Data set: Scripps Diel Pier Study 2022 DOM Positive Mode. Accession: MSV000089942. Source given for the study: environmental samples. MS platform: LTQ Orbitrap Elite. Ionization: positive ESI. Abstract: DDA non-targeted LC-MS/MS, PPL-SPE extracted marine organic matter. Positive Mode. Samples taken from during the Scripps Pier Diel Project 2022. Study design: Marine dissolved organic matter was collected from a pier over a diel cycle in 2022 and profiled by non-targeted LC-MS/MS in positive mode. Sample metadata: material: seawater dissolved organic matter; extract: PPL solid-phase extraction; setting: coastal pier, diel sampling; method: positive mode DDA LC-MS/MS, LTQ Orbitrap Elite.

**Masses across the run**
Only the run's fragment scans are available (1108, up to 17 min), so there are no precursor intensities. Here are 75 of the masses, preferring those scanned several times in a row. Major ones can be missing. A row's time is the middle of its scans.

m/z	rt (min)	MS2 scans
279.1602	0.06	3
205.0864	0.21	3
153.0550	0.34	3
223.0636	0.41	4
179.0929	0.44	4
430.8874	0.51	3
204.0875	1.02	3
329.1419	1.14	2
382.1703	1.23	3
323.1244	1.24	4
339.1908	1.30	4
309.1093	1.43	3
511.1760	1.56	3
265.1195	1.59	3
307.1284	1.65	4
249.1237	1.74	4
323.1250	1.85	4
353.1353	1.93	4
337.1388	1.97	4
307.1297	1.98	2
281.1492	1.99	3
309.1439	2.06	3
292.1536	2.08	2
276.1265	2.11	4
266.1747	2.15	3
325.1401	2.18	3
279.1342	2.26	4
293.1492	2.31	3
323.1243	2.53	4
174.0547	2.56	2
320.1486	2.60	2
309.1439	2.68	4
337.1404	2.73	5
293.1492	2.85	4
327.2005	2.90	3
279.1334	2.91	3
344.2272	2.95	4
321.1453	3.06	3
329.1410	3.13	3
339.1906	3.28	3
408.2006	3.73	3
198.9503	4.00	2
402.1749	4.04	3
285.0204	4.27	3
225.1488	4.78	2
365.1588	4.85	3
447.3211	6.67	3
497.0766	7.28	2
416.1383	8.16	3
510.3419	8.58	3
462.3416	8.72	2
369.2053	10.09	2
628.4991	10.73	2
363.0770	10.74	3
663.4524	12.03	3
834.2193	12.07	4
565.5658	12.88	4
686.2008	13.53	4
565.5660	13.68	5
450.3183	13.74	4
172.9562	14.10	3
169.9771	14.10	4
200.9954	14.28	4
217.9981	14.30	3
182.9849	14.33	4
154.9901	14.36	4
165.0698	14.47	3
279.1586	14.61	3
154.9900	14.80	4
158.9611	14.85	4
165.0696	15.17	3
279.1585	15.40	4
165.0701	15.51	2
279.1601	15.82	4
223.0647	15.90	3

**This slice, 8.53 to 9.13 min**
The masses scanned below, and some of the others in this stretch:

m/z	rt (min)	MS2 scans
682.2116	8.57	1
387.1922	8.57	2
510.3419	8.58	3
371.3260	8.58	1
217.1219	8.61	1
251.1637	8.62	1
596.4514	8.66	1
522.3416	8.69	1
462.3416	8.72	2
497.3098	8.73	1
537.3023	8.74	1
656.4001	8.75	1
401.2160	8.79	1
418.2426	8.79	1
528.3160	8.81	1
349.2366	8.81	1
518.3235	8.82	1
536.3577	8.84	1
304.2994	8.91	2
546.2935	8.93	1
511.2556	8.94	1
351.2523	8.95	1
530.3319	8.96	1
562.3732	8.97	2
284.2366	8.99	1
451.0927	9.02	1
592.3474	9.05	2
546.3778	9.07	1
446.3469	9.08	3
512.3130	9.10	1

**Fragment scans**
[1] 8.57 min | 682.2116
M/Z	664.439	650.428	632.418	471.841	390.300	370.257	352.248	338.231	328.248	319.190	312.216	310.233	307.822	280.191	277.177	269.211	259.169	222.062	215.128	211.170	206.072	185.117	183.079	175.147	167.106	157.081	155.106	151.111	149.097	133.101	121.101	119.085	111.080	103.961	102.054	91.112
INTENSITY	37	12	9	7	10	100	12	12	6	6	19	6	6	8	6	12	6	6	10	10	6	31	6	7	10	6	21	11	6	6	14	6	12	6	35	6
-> Low-mass fragments fit 167.106 C10H15O2+, 155.106 C9H15O2+, 151.111 C10H15O+, 133.101 C10H13+, 121.101 C9H13+, 119.085 C9H11+, 111.080 C7H11O+, 102.054 C4H8NO2+. No formula scored well. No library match.

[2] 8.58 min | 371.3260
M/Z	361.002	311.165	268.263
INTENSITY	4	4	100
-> Ion formula C21H43N2O3+; adduct and structure open. Estimated probability 0.99.
Peaks:
  m/z 268.263 C17H34NO+

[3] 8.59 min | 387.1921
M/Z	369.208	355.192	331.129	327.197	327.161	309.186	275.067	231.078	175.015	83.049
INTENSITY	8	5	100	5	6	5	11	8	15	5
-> Precursor loses C4H8 to 331.129. Low-mass fragments fit 83.049 C5H7O+. No formula scored well. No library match.

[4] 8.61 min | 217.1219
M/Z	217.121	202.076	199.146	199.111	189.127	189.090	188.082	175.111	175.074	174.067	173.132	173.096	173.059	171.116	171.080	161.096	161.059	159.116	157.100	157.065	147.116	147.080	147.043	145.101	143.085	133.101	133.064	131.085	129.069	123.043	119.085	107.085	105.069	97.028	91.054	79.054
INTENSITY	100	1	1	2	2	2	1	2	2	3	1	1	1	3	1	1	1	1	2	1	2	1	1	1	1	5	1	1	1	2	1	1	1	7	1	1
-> Ion formula C14H17O2+; adduct and structure open. Estimated probability 1.00.
Peaks:
  m/z 79.054 C6H7+
  m/z 91.054 C7H7+
  m/z 97.028 C5H5O2+
  m/z 105.069 C8H9+
  m/z 107.085 C8H11+
  m/z 119.085 C9H11+ (C5H6O2 lost)
  m/z 123.043 C7H7O2+ (C7H10 lost)
  m/z 129.069 C10H9+ (C4H8O2 lost)
  m/z 131.085 C10H11+ (C4H6O2 lost)
  m/z 133.064 C9H9O+ (C5H8O lost)
  m/z 133.101 C10H13+ (C4H4O2 lost)
  m/z 143.085 C11H11+ (C3H6O2 lost)
  m/z 145.101 C11H13+ (C3H4O2 lost)
  m/z 147.043 C9H7O2+ (C5H10 lost)
  m/z 147.080 C10H11O+ (C4H6O lost)
  m/z 147.116 C11H15+ (C3H2O2 lost)
  m/z 157.065 C11H9O+ (C3H8O lost)
  m/z 157.100 C12H13+ (C2H4O2 lost)
  m/z 159.116 C12H15+ (C2H2O2 lost)
  m/z 161.059 C10H9O2+ (C4H8 lost)
  m/z 161.096 C11H13O+ (C3H4O lost)
  m/z 171.080 C12H11O+ (C2H6O lost)
  m/z 171.116 C13H15+ (CH2O2 lost)
  m/z 173.059 C11H9O2+ (C3H8 lost)
  m/z 173.096 C12H13O+ (C2H4O lost)
  m/z 173.132 C13H17+ (CO2 lost)
  m/z 174.067 C11H10O2+•
  m/z 175.074 C11H11O2+ (C3H6 lost)
  m/z 175.111 C12H15O+ (C2H2O lost)
  m/z 188.082 C12H12O2+•
  m/z 189.090 C12H13O2+ (C2H4 lost)
  m/z 189.127 C13H17O+ (CO lost)
  m/z 199.111 C14H15O+ (H2O lost)
  m/z 217.121 C14H17O2+ (precursor)

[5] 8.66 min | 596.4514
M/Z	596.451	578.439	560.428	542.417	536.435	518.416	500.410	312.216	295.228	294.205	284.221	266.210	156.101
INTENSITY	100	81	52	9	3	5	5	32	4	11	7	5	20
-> Ion formula C34H62NO7+; adduct and structure open. Estimated probability 0.91.
Peaks:
  m/z 156.101 C8H14NO2+
  m/z 266.210 C16H28NO2+
  m/z 284.221 C16H30NO3+
  m/z 294.205 C17H28NO3+
  m/z 312.216 C17H30NO4+
  m/z 518.416 C32H56NO4+ (C2H6O3 lost)
  m/z 542.417 C34H56NO4+ (3 H2O lost)
  m/z 560.428 C34H58NO5+ (2 H2O lost)
  m/z 578.439 C34H60NO6+ (H2O lost)
  m/z 596.451 C34H62NO7+ (precursor)

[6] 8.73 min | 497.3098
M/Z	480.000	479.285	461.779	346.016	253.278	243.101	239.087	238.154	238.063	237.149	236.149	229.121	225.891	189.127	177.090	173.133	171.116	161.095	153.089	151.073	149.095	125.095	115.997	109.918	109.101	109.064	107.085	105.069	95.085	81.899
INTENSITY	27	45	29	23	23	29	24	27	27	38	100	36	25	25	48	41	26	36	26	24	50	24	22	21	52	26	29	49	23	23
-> Tentative composition C27H45O8+.

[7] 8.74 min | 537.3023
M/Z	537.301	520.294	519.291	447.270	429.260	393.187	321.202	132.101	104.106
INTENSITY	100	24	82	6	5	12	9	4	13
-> Ion C27H46NaO9+, likely [M+Na]+ of C27H46O9; structure open. Estimated probability 0.97.
Peaks:
  m/z 321.202 C17H30NaO4+
  m/z 393.187 C19H30NaO7+
  m/z 447.270 C24H40NaO6+ (C3H6O3 lost)
  m/z 519.291 C27H44NaO8+ (H2O lost)
  m/z 537.301 C27H46NaO9+ (precursor)

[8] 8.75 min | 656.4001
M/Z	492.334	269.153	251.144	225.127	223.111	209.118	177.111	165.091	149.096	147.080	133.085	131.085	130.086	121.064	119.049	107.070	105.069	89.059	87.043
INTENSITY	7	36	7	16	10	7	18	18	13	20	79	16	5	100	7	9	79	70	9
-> Ion C34H58NO11+, likely [M+NH4]+ of C34H54O11; structure open. Estimated probability 0.96.
Structure candidates for C34H54O11 [M+NH4]+, most likely first:
  CC(c1ccccc1)c1ccc(OCCOCCOCCOCCOCCOCCOCCOCCOCCOCCO)cc1 (in silico) 8%
  CC(c1ccccc1)c1ccccc1OCCOCCOCCOCCOCCOCCOCCOCCOCCOCCO (in silico) 3%
  none of these 89%
Peaks:
  m/z 87.043 C4H7O2+
  m/z 89.059 C4H9O2+
  m/z 105.069 C8H9+
  m/z 107.070 C4H11O3+
  m/z 119.049 C8H7O+
  m/z 121.064 C8H9O+
  m/z 131.085 C10H11+
  m/z 133.085 C6H13O3+
  m/z 147.080 C10H11O+
  m/z 149.096 C10H13O+
  m/z 165.091 C10H13O2+
  m/z 177.111 C8H17O4+
  m/z 223.111 C16H15O+
  m/z 225.127 C16H17O+
  m/z 269.153 C18H21O2+

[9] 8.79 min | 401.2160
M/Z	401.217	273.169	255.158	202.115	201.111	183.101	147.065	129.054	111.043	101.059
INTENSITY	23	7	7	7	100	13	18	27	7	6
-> Ion formula C20H33O8+; adduct and structure open. Estimated probability 1.00. Likely class: Carboxylic acids and derivatives.
Peaks:
  m/z 101.059 C5H9O2+
  m/z 111.043 C6H7O2+
  m/z 129.054 C6H9O3+
  m/z 147.065 C6H11O4+
  m/z 183.101 C10H15O3+
  m/z 201.111 C10H17O4+
  m/z 255.158 C14H23O4+
  m/z 273.169 C14H25O5+
  m/z 401.217 C20H33O8+ (precursor)

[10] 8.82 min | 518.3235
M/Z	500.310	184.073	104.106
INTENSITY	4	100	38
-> [M+H]+ of LPC 18:3, C26H48NO7P (rule-based lipid annotation).
Peaks:
  m/z 104.106 C5H14NO+
  m/z 184.073 C5H15NO4P+
  m/z 500.310 C26H47NO6P+ (H2O lost)

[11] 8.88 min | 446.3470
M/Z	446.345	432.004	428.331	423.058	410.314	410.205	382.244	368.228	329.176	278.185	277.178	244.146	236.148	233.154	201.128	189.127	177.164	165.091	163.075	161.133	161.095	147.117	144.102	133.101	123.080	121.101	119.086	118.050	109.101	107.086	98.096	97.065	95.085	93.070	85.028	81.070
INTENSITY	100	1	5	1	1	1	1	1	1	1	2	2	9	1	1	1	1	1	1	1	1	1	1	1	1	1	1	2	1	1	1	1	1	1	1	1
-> Fragments are those of a lyso-DGTS or lyso-DGTA betaine lipid. Mass fits LDGTS 14:0, C24H47NO6, as [M+H]+.
Peaks:
  m/z 81.070 C6H9+
  m/z 85.028 C4H5O2+
  m/z 93.070 C7H9+
  m/z 95.085 C7H11+
  m/z 97.065 C6H9O+
  m/z 98.096 C6H12N+
  m/z 107.086 C8H11+
  m/z 109.101 C8H13+
  m/z 118.050 C4H8NO3+
  m/z 119.086 C9H11+
  m/z 121.101 C9H13+
  m/z 123.080 C8H11O+
  m/z 133.101 C10H13+
  m/z 144.102 C7H14NO2+
  m/z 147.117 C11H15+
  m/z 161.095 C11H13O+
  m/z 163.075 C10H11O2+
  m/z 165.091 C10H13O2+
  m/z 177.164 C13H21+
  m/z 189.127 C13H17O+
  m/z 236.148 C10H22NO5+
  m/z 446.345 C24H48NO6+ (precursor)

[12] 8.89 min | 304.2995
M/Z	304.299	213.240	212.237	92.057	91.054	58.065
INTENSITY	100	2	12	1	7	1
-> [M]+ of C21H38N: Benzododecinium, CCCCCCCCCCCC[N+](C)(C)Cc1ccccc1, or an isomer much like it. Estimated probability 0.93.
Peaks:
  m/z 58.065 C3H8N+
  m/z 91.054 C7H7+
  m/z 212.237 C14H30N+ (C7H8 lost)
  m/z 304.299 C21H38N+ (precursor)

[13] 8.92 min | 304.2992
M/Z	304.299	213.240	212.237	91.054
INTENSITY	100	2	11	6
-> [M]+ of C21H38N: Benzododecinium, CCCCCCCCCCCC[N+](C)(C)Cc1ccccc1, or an isomer much like it. Estimated probability 0.97.
Peaks:
  m/z 91.054 C7H7+
  m/z 212.237 C14H30N+ (C7H8 lost)
  m/z 304.299 C21H38N+ (precursor)

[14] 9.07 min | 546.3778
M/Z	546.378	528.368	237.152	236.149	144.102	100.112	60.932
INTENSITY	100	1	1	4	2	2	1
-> Level 3: LDGTS 22:6 | C32H51NO6 | [M+H]+.
Peaks:
  m/z 100.112 C6H14N+
  m/z 144.102 C7H14NO2+
  m/z 236.149 C10H22NO5+
  m/z 546.378 C32H52NO6+ (precursor)

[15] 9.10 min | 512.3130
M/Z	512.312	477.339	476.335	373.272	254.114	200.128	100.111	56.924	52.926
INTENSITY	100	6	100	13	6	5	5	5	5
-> Precursor loses HCl to 476.335. Low-mass fragments fit 100.111 C6H14N+. No formula scored well. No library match.

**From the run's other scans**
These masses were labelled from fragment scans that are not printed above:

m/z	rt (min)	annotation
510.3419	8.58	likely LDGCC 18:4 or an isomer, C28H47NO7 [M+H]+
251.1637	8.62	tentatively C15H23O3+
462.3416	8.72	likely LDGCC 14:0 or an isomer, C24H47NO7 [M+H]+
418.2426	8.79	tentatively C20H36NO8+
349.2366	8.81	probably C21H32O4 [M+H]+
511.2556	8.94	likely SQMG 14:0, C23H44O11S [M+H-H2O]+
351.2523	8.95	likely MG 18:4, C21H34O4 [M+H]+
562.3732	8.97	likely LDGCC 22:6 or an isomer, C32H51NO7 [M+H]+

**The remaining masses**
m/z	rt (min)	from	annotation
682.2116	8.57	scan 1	unknown
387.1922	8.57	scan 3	unknown
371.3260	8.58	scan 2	C21H43N2O3+
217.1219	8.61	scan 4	C14H17O2+
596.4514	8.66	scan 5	C34H62NO7+
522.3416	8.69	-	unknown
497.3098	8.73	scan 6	tentatively C27H45O8+
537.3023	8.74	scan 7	probably C27H46O9 [M+Na]+
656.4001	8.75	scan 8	probably C34H54O11 [M+NH4]+
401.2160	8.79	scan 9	C20H33O8+
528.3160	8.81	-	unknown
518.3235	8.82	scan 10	LPC 18:3, C26H48NO7P [M+H]+
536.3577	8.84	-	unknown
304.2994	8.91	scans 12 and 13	Benzododecinium or an isomer, C21H38N [M]+, usually a lab contaminant
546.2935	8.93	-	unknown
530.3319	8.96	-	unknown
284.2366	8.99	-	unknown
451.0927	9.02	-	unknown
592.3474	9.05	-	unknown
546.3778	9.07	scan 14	LDGTS 22:6, C32H51NO6 [M+H]+
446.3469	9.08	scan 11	LDGTS 14:0, C24H47NO6 [M+H]+
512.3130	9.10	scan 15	unknown